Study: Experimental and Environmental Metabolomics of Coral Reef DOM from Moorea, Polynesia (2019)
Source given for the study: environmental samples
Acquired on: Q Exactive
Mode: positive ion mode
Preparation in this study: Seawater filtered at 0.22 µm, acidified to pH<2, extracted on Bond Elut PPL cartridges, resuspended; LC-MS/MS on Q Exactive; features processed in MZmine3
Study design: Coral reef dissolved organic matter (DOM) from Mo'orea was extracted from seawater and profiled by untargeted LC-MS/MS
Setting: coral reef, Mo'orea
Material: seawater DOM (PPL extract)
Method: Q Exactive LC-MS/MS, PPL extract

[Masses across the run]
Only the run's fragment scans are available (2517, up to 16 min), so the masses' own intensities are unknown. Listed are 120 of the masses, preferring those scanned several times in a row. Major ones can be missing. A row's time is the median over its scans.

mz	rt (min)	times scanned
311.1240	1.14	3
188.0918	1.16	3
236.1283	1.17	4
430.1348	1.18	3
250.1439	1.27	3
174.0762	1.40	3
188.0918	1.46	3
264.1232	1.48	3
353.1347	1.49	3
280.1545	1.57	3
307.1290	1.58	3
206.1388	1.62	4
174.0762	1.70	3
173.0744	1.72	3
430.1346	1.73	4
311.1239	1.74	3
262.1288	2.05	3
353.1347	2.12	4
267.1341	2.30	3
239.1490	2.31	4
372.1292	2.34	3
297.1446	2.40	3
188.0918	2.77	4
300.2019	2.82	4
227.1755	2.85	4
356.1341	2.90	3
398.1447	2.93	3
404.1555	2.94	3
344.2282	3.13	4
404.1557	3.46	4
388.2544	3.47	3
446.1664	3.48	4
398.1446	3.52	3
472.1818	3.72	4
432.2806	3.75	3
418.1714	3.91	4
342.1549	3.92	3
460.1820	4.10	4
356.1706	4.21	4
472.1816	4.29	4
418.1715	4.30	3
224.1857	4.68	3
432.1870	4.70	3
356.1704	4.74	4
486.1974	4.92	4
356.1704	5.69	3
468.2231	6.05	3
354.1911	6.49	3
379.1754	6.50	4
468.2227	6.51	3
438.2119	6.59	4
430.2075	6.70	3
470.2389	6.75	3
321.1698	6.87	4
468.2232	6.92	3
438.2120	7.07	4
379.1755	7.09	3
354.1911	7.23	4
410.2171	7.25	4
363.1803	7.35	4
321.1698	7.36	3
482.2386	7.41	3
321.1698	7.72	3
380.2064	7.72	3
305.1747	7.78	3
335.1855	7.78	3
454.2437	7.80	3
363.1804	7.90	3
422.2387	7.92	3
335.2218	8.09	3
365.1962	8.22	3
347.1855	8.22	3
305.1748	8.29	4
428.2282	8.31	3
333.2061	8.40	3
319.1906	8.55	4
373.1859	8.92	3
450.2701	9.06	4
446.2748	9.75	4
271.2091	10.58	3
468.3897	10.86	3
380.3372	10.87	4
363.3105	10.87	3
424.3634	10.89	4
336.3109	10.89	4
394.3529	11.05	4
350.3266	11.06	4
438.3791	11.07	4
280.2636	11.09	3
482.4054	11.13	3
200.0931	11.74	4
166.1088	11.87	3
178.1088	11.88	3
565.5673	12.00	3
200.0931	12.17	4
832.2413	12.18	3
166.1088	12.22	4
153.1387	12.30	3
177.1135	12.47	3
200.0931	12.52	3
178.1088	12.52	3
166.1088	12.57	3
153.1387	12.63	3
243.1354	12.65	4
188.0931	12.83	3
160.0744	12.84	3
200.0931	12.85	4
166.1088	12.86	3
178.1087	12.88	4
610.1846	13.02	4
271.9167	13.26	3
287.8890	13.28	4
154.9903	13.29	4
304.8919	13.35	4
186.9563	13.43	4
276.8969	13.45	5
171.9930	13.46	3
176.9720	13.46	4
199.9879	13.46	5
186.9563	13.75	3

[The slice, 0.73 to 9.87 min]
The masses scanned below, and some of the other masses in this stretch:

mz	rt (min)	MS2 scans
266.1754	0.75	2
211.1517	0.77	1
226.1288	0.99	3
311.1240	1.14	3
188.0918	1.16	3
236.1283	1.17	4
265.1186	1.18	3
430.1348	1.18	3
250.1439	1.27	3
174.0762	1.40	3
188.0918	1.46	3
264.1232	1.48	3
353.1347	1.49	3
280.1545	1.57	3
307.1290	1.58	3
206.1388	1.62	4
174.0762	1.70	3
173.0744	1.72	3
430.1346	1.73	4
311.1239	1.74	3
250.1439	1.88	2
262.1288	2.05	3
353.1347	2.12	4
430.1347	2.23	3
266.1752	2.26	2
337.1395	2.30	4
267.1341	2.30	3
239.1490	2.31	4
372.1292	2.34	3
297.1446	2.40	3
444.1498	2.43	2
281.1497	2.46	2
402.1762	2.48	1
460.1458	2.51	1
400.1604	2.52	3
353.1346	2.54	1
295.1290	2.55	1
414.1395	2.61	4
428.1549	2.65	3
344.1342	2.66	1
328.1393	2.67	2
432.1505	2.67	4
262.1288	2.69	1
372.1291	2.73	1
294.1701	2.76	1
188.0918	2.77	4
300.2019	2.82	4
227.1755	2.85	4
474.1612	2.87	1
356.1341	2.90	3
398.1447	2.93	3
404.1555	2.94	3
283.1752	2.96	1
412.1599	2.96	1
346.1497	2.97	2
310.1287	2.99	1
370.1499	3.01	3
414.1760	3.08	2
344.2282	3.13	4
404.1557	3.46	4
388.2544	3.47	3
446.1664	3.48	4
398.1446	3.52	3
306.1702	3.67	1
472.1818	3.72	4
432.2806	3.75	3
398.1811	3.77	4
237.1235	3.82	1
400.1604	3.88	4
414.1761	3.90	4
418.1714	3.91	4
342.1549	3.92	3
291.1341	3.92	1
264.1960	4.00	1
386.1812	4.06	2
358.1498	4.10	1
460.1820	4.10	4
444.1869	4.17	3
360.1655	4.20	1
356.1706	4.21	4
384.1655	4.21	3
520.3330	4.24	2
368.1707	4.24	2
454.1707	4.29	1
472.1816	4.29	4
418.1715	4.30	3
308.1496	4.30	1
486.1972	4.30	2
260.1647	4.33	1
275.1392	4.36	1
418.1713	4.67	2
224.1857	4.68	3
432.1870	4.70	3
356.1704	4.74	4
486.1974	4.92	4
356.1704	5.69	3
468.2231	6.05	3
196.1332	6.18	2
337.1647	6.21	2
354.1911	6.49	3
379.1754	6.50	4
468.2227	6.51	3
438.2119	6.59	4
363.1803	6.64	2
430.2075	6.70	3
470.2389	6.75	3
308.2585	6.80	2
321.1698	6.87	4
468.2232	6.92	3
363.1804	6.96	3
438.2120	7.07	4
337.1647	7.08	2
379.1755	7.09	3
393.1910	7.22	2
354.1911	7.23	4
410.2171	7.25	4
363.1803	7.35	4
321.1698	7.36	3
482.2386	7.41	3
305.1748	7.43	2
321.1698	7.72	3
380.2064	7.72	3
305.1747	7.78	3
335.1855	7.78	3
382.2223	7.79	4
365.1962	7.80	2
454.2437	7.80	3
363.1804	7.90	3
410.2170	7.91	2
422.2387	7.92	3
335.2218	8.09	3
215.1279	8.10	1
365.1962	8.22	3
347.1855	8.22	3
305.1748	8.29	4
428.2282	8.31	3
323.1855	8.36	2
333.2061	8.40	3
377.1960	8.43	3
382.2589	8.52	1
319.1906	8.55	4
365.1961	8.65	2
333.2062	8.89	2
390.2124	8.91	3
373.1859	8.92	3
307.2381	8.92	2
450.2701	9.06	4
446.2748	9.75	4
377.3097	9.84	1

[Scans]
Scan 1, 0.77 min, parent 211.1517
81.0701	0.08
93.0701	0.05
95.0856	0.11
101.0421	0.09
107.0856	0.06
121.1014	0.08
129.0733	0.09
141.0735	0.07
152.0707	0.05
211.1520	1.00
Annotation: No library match. Formula: undetermined. Fragments with one fitting formula: 121.1014 C9H13+, 107.0856 C8H11+, 95.0856 C7H11+, 93.0701 C7H9+, 81.0701 C6H9+.

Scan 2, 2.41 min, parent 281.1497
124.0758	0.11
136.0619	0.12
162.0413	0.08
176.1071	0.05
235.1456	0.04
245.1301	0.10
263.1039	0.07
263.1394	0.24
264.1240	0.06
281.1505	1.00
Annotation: Fragments: 264.1240 C14H18NO4+, 263.1394 C14H19N2O3+, 124.0758 C7H10NO+. Best ion formula, uncertain: C14H21N2O4+. Confidence 0.57.

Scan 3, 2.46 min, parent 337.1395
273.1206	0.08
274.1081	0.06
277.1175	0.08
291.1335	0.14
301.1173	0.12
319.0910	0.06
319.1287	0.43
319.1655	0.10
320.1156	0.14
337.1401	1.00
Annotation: Assigned product ions: 319.1287 C16H19N2O5+, 291.1335 C15H19N2O4+, 277.1175 C14H17N2O4+. Ion C16H21N2O6+, likely [M+H]+ of C16H20N2O6; structure open. Confidence 0.77.

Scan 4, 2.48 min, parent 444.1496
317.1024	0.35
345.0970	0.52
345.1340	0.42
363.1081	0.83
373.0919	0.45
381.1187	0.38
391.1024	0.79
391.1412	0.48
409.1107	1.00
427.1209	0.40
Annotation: Assigned product ions: 391.1024 C19H19O9+, 381.1187 C18H21O9+, 373.0919 C19H17O8+, 363.1081 C18H19O8+, 345.0970 C18H17O7+, 317.1024 C17H17O6+. Ion C19H26NO11+, likely [M+NH4]+ of C19H22O11; structure open. Confidence 0.97.

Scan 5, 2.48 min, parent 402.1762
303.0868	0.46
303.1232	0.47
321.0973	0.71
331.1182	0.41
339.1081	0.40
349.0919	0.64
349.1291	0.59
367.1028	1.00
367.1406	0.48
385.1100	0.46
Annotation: Ion C18H28NO9+, likely [M+NH4]+ of C18H24O9; structure open. Confidence 0.98.

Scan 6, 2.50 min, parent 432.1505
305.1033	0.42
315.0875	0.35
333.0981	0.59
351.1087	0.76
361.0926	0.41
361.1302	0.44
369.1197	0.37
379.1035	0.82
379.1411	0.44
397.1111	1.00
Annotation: Peaks explained: 379.1035 C18H19O9+, 351.1087 C17H19O8+. Ion C18H26NO11+, likely [M+NH4]+ of C18H22O11; structure open. Confidence 0.90.

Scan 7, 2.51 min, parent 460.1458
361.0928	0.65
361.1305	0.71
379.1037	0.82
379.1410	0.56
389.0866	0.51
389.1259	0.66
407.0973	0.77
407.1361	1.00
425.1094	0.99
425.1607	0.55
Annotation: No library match. Formula: undetermined. Mass differences fit H2O + NH3 to 425.1094.

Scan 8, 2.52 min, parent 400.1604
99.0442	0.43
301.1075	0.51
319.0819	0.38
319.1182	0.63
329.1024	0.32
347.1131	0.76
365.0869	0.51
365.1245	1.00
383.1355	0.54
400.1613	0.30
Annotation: Assigned ions: 347.1131 C18H19O7+, 319.1182 C17H19O6+, 301.1075 C17H17O5+. Ion C18H26NO9+, likely [M+NH4]+ of C18H22O9; structure open. Confidence 0.98.

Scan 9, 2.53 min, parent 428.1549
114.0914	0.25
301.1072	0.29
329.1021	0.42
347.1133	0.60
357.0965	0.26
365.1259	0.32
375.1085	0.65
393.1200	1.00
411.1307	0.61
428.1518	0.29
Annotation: Peaks explained: 375.1085 C19H19O8+, 347.1133 C18H19O7+, 329.1021 C18H17O6+, 301.1072 C17H17O5+. Composition C19H26NO10+; not identified further. Confidence 0.99.

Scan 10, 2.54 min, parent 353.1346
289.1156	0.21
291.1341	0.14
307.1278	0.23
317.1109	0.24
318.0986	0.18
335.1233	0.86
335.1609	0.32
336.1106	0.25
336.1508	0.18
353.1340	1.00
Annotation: Best ion formula, uncertain: C16H21N2O7+. Confidence 0.60.

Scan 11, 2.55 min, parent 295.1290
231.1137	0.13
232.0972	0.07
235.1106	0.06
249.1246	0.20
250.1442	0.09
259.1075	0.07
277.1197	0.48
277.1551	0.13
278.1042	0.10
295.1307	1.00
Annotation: Peaks explained: 259.1075 C14H15N2O3+, 232.0972 C13H14NO3+, 231.1137 C13H15N2O2+. Composition C14H19N2O5+; not identified further.

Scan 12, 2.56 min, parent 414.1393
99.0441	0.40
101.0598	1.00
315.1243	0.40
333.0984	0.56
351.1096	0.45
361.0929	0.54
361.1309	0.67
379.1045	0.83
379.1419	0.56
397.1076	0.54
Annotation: Fragments: 361.0929 C18H17O8+, 101.0598 C5H9O2+. Ion C18H24NO10+, likely [M+NH4]+ of C18H20O10; structure open.

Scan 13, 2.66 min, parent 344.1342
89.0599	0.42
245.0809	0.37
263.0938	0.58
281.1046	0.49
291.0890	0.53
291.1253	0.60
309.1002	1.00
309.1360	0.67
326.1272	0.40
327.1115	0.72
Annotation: Composition C15H22NO8+; not identified further. A better scan would help confirm this.

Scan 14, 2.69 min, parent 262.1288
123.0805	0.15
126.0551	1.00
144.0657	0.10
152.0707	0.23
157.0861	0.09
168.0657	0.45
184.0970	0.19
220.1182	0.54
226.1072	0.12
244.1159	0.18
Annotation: Fragments: 220.1182 C9H18NO5+, 168.0657 C8H10NO3+, 126.0551 C6H8NO2+. Ion C11H20NO6+, likely [M+H]+ of C11H19NO6; structure open. Confidence 0.83.

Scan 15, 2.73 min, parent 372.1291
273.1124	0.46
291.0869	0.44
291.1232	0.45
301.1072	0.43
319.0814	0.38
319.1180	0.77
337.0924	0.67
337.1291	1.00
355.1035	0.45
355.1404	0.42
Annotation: Assigned ions: 355.1035 C16H19O9+, 337.0924 C16H17O8+, 291.0869 C15H15O6+. Composition C16H22NO9+; not identified further. Confidence 1.00.

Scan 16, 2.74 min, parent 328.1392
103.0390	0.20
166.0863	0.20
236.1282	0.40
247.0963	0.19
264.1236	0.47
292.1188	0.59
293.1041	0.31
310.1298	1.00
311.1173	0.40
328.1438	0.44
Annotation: Ion C15H22NO7+, likely [M+H]+ of C15H21NO7; structure open. Confidence 0.80.

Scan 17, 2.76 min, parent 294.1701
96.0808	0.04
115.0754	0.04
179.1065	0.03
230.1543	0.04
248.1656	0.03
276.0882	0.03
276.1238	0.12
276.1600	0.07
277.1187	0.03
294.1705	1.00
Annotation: Fragments: 276.1600 C16H22NO3+, 230.1543 C15H20NO+. Composition C16H24NO4+; not identified further. Confidence 1.00.

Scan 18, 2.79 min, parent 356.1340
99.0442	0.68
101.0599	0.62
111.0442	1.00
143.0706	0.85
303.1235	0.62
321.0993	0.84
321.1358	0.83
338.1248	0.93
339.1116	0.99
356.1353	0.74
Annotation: Assigned ions: 143.0706 C7H11O3+, 111.0442 C6H7O2+, 101.0599 C5H9O2+, 99.0442 C5H7O2+. Best ion formula, uncertain: C16H22NO8+. Confidence 0.75.

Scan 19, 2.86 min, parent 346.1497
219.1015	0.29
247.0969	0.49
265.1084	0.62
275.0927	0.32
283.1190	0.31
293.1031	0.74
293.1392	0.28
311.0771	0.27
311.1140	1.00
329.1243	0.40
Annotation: Fragment formulas: 329.1243 C15H21O8+, 293.1031 C15H17O6+, 247.0969 C14H15O4+, 219.1015 C13H15O3+. Composition C15H24NO8+; not identified further. Confidence 1.00.

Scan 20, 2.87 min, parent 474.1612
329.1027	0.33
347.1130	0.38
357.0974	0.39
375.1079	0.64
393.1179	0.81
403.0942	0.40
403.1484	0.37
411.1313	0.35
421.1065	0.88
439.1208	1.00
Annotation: Assigned product ions: 393.1179 C19H21O9+, 375.1079 C19H19O8+, 357.0974 C19H17O7+. Composition C20H28NO12+; not identified further. Confidence 0.97.

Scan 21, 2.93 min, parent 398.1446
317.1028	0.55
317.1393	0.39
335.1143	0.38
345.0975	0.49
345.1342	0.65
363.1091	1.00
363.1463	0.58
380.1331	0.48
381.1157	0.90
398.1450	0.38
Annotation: Composition C18H24NO9+; not identified further.

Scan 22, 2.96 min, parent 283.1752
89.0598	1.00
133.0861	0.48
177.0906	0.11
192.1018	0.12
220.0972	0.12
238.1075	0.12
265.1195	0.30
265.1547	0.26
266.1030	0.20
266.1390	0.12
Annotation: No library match. Formula: undetermined. Fragments with one fitting formula: 133.0861 C6H13O3+, 89.0598 C4H9O2+. Possible markers: 133.0861 (polyethylene glycol unit), 89.0598 (polyethylene glycol unit).

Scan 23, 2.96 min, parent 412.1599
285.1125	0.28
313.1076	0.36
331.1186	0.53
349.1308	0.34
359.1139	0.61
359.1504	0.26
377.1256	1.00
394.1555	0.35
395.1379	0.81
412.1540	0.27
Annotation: Assigned ions: 359.1139 C19H19O7+, 331.1186 C18H19O6+, 313.1076 C18H17O5+, 285.1125 C17H17O4+. Ion C19H26NO9+, likely [M+NH4]+ of C19H22O9; structure open. Confidence 0.94.

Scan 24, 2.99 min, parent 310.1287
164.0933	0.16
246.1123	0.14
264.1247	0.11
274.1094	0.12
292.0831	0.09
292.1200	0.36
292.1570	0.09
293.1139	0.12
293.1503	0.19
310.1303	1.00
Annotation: Composition C15H20NO6+; not identified further. This ion alone may not settle the call.

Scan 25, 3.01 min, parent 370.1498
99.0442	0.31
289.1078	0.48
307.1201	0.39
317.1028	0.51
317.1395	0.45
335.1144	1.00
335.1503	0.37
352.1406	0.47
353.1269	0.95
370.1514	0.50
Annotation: Assigned product ions: 317.1028 C17H17O6+, 289.1078 C16H17O5+, 99.0442 C5H7O2+. Composition C17H24NO8+; not identified further. Confidence 1.00.

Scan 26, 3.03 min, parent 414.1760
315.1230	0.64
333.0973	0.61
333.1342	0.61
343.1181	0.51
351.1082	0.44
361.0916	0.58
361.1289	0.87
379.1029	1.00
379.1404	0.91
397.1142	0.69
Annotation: Peaks explained: 361.1289 C19H21O7+, 333.0973 C17H17O7+, 315.1230 C18H19O5+. Ion C19H28NO9+, likely [M+NH4]+ of C19H24O9; structure open. Confidence 0.97.

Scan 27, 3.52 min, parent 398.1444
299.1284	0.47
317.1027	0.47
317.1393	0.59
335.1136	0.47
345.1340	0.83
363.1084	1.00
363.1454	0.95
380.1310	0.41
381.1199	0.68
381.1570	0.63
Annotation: Fragments: 363.1084 C18H19O8+, 335.1136 C17H19O7+, 317.1027 C17H17O6+. Composition C18H24NO9+; not identified further. Confidence 0.95.

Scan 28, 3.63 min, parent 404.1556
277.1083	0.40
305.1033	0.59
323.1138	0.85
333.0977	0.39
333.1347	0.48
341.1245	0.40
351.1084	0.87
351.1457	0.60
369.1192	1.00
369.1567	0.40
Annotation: Assigned ions: 369.1192 C17H21O9+, 351.1084 C17H19O8+, 333.0977 C17H17O7+. Ion C17H26NO10+, likely [M+NH4]+ of C17H22O10; structure open. Confidence 0.93.

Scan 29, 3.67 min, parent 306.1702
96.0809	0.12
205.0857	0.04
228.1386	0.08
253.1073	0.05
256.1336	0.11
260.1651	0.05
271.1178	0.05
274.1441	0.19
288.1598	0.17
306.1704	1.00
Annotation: Ion C17H24NO4+, likely [M+H]+ of C17H23NO4; structure open. Confidence 0.88.

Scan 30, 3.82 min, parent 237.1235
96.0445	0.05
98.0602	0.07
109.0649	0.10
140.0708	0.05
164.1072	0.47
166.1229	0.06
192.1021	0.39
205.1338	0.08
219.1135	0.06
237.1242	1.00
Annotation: Assigned ions: 192.1021 C11H14NO2+, 164.1072 C10H14NO+, 109.0649 C7H9O+. Composition C12H17N2O3+; not identified further. Confidence 1.00.

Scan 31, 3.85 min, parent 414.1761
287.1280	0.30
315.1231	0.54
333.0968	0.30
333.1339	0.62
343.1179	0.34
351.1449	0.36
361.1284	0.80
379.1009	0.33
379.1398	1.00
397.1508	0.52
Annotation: Fragments: 379.1398 C19H23O8+, 361.1284 C19H21O7+. Ion C19H28NO9+, likely [M+NH4]+ of C19H24O9; structure open. Confidence 0.98.

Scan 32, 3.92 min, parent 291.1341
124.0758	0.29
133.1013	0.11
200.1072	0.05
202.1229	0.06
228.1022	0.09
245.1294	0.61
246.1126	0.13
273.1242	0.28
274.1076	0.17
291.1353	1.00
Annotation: Assigned ions: 274.1076 C15H16NO4+, 273.1242 C15H17N2O3+, 245.1294 C14H17N2O2+, 124.0758 C7H10NO+. Composition C15H19N2O4+; not identified further. Confidence 1.00.

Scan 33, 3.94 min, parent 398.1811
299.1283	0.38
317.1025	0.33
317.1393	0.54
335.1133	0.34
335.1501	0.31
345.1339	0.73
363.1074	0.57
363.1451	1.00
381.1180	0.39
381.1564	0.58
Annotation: Fragment formulas: 363.1451 C19H23O7+, 345.1339 C19H21O6+, 335.1133 C17H19O7+, 317.1393 C18H21O5+, 317.1025 C17H17O6+, 299.1283 C18H19O4+. Ion C19H28NO8+, likely [M+NH4]+ of C19H24O8; structure open. Confidence 0.99.

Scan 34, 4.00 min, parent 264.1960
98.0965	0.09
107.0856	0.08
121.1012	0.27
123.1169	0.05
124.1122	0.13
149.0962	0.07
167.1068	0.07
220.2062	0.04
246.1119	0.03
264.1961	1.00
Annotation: Fragments: 167.1068 C10H15O2+, 149.0962 C10H13O+, 124.1122 C8H14N+, 121.1012 C9H13+, 107.0856 C8H11+, 98.0965 C6H12N+. Composition C16H26NO2+; not identified further. Confidence 1.00.

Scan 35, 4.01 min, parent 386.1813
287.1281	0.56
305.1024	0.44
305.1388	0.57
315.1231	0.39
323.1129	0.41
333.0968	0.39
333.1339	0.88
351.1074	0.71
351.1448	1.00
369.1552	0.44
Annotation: Assigned product ions: 369.1552 C18H25O8+, 351.1448 C18H23O7+, 333.1339 C18H21O6+, 305.1388 C17H21O5+, 305.1024 C16H17O6+, 287.1281 C17H19O4+. Ion C18H28NO8+, likely [M+NH4]+ of C18H24O8; structure open. Confidence 0.97.

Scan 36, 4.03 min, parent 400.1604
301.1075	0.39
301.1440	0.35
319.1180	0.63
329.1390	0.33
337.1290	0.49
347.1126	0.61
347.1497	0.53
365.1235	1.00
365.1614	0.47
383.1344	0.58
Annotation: Peaks explained: 365.1235 C18H21O8+, 347.1126 C18H19O7+, 319.1180 C17H19O6+. Ion C18H26NO9+, likely [M+NH4]+ of C18H22O9; structure open. Confidence 0.99.

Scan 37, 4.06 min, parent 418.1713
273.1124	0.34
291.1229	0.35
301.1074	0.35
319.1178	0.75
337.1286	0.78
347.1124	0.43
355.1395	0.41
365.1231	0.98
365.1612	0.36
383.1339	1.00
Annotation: Fragment formulas: 383.1339 C18H23O9+, 365.1231 C18H21O8+. Ion C18H28NO10+, likely [M+NH4]+ of C18H24O10; structure open. Confidence 0.94.

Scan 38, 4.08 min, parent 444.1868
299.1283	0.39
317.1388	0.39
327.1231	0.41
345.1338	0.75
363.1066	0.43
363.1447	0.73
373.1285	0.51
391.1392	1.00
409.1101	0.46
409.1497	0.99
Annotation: Fragments: 409.1497 C20H25O9+, 391.1392 C20H23O8+, 373.1285 C20H21O7+, 363.1447 C19H23O7+, 345.1338 C19H21O6+, 327.1231 C19H19O5+. Ion C20H30NO10+, likely [M+NH4]+ of C20H26O10; structure open. Confidence 0.98.

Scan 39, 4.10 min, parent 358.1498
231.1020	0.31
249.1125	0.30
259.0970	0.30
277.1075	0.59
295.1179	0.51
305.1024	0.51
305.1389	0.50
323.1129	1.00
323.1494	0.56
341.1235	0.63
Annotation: Assigned ions: 341.1235 C16H21O8+, 323.1129 C16H19O7+, 277.1075 C15H17O5+. Composition C16H24NO8+; not identified further. Confidence 1.00.

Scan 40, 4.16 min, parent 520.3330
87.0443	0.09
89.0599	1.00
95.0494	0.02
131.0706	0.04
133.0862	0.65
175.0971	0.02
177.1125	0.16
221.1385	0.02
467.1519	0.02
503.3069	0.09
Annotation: Peaks explained: 177.1125 C8H17O4+, 133.0862 C6H13O3+, 89.0599 C4H9O2+, 87.0443 C4H7O2+. [M+NH4]+ of undecaethylene glycol (C22H46O12); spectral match. OCCOCCOCCOCCOCCOCCOCCOCCOCCOCCOCCO. Belongs to Organic oxygen compounds / Organooxygen compounds.

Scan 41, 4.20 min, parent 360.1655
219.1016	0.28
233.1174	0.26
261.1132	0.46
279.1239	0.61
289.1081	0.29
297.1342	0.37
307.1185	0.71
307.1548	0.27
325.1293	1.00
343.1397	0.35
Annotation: Fragment formulas: 325.1293 C16H21O7+, 307.1185 C16H19O6+, 279.1239 C15H19O5+, 261.1132 C15H17O4+. Ion C16H26NO8+, likely [M+NH4]+ of C16H22O8; structure open. Confidence 0.99.

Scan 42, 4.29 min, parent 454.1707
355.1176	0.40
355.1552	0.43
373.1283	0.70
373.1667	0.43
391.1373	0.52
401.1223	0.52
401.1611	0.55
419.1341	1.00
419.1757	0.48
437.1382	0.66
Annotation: Composition C21H28NO10+; not identified further. This ion alone may not settle the call. Confidence 0.91.

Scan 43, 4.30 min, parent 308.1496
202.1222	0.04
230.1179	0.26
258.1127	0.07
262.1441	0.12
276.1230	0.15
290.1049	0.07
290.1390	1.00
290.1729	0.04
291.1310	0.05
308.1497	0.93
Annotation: Assigned ions: 290.1390 C16H20NO4+, 276.1230 C15H18NO4+, 262.1441 C15H20NO3+, 230.1179 C14H16NO2+. Ion C16H22NO5+, likely [M+H]+ of C16H21NO5; structure open. Confidence 0.96.

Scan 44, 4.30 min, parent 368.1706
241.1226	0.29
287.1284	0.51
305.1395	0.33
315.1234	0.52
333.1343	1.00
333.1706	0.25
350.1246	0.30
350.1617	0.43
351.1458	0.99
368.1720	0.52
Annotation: Peaks explained: 333.1343 C18H21O6+, 315.1234 C18H19O5+, 287.1284 C17H19O4+. Composition C18H26NO7+; not identified further. Confidence 1.00.

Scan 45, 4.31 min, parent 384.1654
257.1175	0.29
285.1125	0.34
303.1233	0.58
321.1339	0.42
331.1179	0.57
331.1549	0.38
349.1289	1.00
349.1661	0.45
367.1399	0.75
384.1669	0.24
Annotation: Fragment formulas: 367.1399 C18H23O8+, 349.1289 C18H21O7+, 303.1233 C17H19O5+. Composition C18H26NO8+; not identified further. Confidence 1.00.

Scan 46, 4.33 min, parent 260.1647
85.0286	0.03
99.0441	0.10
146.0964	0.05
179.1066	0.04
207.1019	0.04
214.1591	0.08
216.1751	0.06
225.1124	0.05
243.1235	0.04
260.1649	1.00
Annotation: Assigned ions: 216.1751 C15H22N+, 214.1591 C15H20N+, 146.0964 C10H12N+, 99.0441 C5H7O2+. Composition C16H22NO2+; not identified further. Confidence 0.98.

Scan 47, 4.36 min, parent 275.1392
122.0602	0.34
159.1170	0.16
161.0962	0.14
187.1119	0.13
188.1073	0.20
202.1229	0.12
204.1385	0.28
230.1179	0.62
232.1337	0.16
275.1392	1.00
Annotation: Assigned ions: 232.1337 C14H18NO2+, 230.1179 C14H16NO2+, 204.1385 C13H18NO+, 188.1073 C12H14NO+, 159.1170 C12H15+, 122.0602 C7H8NO+. Composition C15H19N2O3+; not identified further. Confidence 1.00.

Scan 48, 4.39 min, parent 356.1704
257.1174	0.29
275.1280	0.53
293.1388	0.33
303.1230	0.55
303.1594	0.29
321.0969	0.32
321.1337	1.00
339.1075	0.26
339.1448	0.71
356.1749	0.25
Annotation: Fragment formulas: 339.1448 C17H23O7+, 321.1337 C17H21O6+, 303.1230 C17H19O5+, 275.1280 C16H19O4+. Composition C17H26NO7+; not identified further. Confidence 1.00.

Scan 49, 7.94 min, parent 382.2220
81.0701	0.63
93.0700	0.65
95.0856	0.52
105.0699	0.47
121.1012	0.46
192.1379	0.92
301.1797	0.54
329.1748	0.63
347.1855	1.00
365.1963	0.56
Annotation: Composition C20H32NO6+; not identified further. Confidence 1.00.

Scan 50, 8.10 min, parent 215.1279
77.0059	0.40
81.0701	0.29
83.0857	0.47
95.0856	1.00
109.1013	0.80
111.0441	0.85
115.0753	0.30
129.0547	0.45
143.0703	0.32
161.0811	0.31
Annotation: Peaks explained: 111.0441 C6H7O2+, 95.0856 C7H11+. Ion C11H19O4+, likely [M+H]+ of C11H18O4; structure open. Confidence 0.84.

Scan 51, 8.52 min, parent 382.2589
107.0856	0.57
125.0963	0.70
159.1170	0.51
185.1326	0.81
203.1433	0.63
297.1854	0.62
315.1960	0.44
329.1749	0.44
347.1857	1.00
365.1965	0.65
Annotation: Fragments: 297.1854 C20H25O2+, 203.1433 C14H19O+, 185.1326 C14H17+, 125.0963 C8H13O+. Ion C21H36NO5+, likely [M+NH4]+ of C21H32O5; structure open. Confidence 0.94.

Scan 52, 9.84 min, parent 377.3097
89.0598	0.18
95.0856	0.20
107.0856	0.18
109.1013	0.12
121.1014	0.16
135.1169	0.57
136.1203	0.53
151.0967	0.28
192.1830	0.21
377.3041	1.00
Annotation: Ion C20H42NO5+, likely [M+NH4]+ of C20H38O5; structure open. What was isolated is the M+1 isotope of that ion. Confidence 0.77.

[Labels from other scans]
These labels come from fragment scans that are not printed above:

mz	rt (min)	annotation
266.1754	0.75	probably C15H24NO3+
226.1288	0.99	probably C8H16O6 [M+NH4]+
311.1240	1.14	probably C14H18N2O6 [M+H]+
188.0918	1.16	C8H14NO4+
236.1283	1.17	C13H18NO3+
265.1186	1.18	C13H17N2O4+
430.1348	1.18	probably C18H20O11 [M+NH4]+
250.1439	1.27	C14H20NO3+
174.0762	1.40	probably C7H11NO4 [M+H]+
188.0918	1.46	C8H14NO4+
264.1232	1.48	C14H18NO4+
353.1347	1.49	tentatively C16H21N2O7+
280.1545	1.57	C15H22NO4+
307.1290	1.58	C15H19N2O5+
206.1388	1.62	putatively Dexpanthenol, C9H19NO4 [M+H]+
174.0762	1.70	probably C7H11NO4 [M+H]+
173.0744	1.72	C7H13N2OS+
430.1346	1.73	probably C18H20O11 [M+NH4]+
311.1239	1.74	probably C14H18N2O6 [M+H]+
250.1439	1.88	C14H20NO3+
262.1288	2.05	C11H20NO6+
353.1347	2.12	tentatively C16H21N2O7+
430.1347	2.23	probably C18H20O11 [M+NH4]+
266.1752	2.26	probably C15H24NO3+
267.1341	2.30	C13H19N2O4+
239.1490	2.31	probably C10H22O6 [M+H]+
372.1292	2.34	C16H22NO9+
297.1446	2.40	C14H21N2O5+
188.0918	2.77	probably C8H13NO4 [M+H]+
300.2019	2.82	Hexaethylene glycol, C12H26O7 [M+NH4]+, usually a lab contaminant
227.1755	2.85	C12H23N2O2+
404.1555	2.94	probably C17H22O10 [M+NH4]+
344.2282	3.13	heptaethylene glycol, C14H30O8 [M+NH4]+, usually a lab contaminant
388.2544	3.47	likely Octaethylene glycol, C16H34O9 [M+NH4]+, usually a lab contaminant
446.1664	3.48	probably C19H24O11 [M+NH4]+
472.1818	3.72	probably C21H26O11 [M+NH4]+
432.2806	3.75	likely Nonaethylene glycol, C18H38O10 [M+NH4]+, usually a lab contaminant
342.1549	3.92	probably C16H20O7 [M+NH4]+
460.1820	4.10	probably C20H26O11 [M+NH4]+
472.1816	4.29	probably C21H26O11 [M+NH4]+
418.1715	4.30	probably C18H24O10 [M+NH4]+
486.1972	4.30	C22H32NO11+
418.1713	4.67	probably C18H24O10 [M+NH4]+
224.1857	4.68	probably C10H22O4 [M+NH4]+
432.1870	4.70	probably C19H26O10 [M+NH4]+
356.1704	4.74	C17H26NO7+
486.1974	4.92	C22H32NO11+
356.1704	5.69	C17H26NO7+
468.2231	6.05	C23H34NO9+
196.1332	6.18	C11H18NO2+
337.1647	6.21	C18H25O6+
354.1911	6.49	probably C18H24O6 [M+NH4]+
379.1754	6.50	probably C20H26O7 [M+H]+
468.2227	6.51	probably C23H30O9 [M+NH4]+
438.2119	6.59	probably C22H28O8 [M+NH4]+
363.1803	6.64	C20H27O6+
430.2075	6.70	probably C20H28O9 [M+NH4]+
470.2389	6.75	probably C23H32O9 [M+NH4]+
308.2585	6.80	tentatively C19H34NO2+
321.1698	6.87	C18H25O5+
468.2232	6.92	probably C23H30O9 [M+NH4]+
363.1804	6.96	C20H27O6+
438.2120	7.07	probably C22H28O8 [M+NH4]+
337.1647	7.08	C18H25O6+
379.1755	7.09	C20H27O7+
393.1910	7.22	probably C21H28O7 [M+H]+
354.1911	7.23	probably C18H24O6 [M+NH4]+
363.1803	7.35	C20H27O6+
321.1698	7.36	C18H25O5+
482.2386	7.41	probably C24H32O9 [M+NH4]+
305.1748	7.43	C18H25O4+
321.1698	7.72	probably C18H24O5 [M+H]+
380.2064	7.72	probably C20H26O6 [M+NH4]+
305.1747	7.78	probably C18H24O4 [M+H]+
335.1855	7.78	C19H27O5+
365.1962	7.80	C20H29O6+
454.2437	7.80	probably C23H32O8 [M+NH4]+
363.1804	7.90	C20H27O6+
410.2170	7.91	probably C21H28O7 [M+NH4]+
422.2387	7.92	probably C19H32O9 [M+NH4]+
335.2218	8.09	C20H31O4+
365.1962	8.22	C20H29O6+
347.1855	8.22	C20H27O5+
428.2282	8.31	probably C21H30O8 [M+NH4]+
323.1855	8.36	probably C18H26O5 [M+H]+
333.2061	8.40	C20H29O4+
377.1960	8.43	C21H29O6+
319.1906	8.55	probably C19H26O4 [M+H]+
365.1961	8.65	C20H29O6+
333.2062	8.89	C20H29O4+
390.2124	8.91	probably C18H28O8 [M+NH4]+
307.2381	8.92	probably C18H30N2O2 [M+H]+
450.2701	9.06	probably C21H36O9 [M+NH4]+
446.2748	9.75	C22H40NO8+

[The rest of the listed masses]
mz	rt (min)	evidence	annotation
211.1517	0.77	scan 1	unknown
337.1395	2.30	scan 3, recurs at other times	probably C16H20N2O6 [M+H]+ (perhaps background, or a peak's tail)
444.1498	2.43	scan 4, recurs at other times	probably C19H22O11 [M+NH4]+ (perhaps background, or a peak's tail)
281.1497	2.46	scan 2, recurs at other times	tentatively C14H21N2O4+ (perhaps background, or a peak's tail)
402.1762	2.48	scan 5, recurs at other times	probably C18H24O9 [M+NH4]+ (perhaps background, or a peak's tail)
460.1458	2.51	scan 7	unknown
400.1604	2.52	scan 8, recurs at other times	probably C18H22O9 [M+NH4]+ (perhaps background, or a peak's tail)
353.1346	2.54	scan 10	tentatively C16H21N2O7+
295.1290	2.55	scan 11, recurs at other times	probably C14H19N2O5+ (perhaps background, or a peak's tail)
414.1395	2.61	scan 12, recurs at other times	probably C18H20O10 [M+NH4]+ (perhaps background, or a peak's tail)
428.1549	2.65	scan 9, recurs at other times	C19H26NO10+ (perhaps background, or a peak's tail)
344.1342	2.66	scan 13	probably C15H22NO8+
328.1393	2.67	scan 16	probably C15H21NO7 [M+H]+
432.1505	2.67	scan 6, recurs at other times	probably C18H22O11 [M+NH4]+ (perhaps background, or a peak's tail)
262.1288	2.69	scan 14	probably C11H19NO6 [M+H]+
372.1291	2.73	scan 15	C16H22NO9+
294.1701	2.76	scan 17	C16H24NO4+
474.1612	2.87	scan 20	C20H28NO12+
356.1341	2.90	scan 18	tentatively C16H22NO8+
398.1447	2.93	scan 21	probably C18H24NO9+
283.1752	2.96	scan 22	unknown
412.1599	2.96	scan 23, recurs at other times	probably C19H22O9 [M+NH4]+ (perhaps background, or a peak's tail)
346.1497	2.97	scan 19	C15H24NO8+
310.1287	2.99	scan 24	probably C15H20NO6+
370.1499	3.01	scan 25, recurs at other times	C17H24NO8+ (perhaps background, or a peak's tail)
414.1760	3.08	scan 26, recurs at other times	probably C19H24O9 [M+NH4]+ (perhaps background, or a peak's tail)
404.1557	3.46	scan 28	probably C17H22O10 [M+NH4]+
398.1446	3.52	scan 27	C18H24NO9+
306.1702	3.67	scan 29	probably C17H23NO4 [M+H]+
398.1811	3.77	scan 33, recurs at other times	probably C19H24O8 [M+NH4]+ (perhaps background, or a peak's tail)
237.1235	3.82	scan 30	C12H17N2O3+
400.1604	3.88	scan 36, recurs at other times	probably C18H22O9 [M+NH4]+ (perhaps background, or a peak's tail)
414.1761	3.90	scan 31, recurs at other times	probably C19H24O9 [M+NH4]+ (perhaps background, or a peak's tail)
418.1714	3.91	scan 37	probably C18H24O10 [M+NH4]+
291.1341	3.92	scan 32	C15H19N2O4+
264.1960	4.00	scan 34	C16H26NO2+
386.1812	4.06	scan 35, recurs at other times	probably C18H24O8 [M+NH4]+ (perhaps background, or a peak's tail)
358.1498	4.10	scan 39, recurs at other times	C16H24NO8+ (perhaps background, or a peak's tail)
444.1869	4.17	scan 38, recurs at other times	probably C20H26O10 [M+NH4]+ (perhaps background, or a peak's tail)
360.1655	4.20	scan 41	probably C16H22O8 [M+NH4]+
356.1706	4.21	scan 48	C17H26NO7+
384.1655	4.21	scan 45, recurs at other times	C18H26NO8+ (perhaps background, or a peak's tail)
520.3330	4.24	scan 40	putatively undecaethylene glycol, C22H46O12 [M+NH4]+, usually a lab contaminant
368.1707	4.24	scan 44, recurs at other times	C18H26NO7+ (perhaps background, or a peak's tail)
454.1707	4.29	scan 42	probably C21H28NO10+
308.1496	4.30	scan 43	probably C16H21NO5 [M+H]+
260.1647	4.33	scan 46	C16H22NO2+
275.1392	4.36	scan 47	C15H19N2O3+
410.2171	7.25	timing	probably [M+NH4]+ of the molecule that gives 393.1910 (C21H28O7)
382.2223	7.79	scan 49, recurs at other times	C20H32NO6+ (perhaps background, or a peak's tail)
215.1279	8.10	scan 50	probably C11H18O4 [M+H]+
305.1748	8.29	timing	probably [M+H-H2O]+ of the molecule that gives 323.1855 (C18H26O5)
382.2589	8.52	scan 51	probably C21H32O5 [M+NH4]+
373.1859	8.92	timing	probably [M+H]+ of the molecule that gives 390.2124 (C18H28O8)
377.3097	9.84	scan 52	perhaps an isotope peak of C20H42NO5+

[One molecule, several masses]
- At 7.22 min, 2 masses probably come from one molecule, C21H28O7: 393.1910 [M+H]+ and 410.2171 [M+NH4]+.
- At 8.36 min, 2 masses probably come from one molecule, C18H26O5: 323.1855 [M+H]+ and 305.1748 [M+H-H2O]+.
- At 8.91 min, 2 masses probably come from one molecule, C18H28O8: 390.2124 [M+NH4]+ and 373.1859 [M+H]+.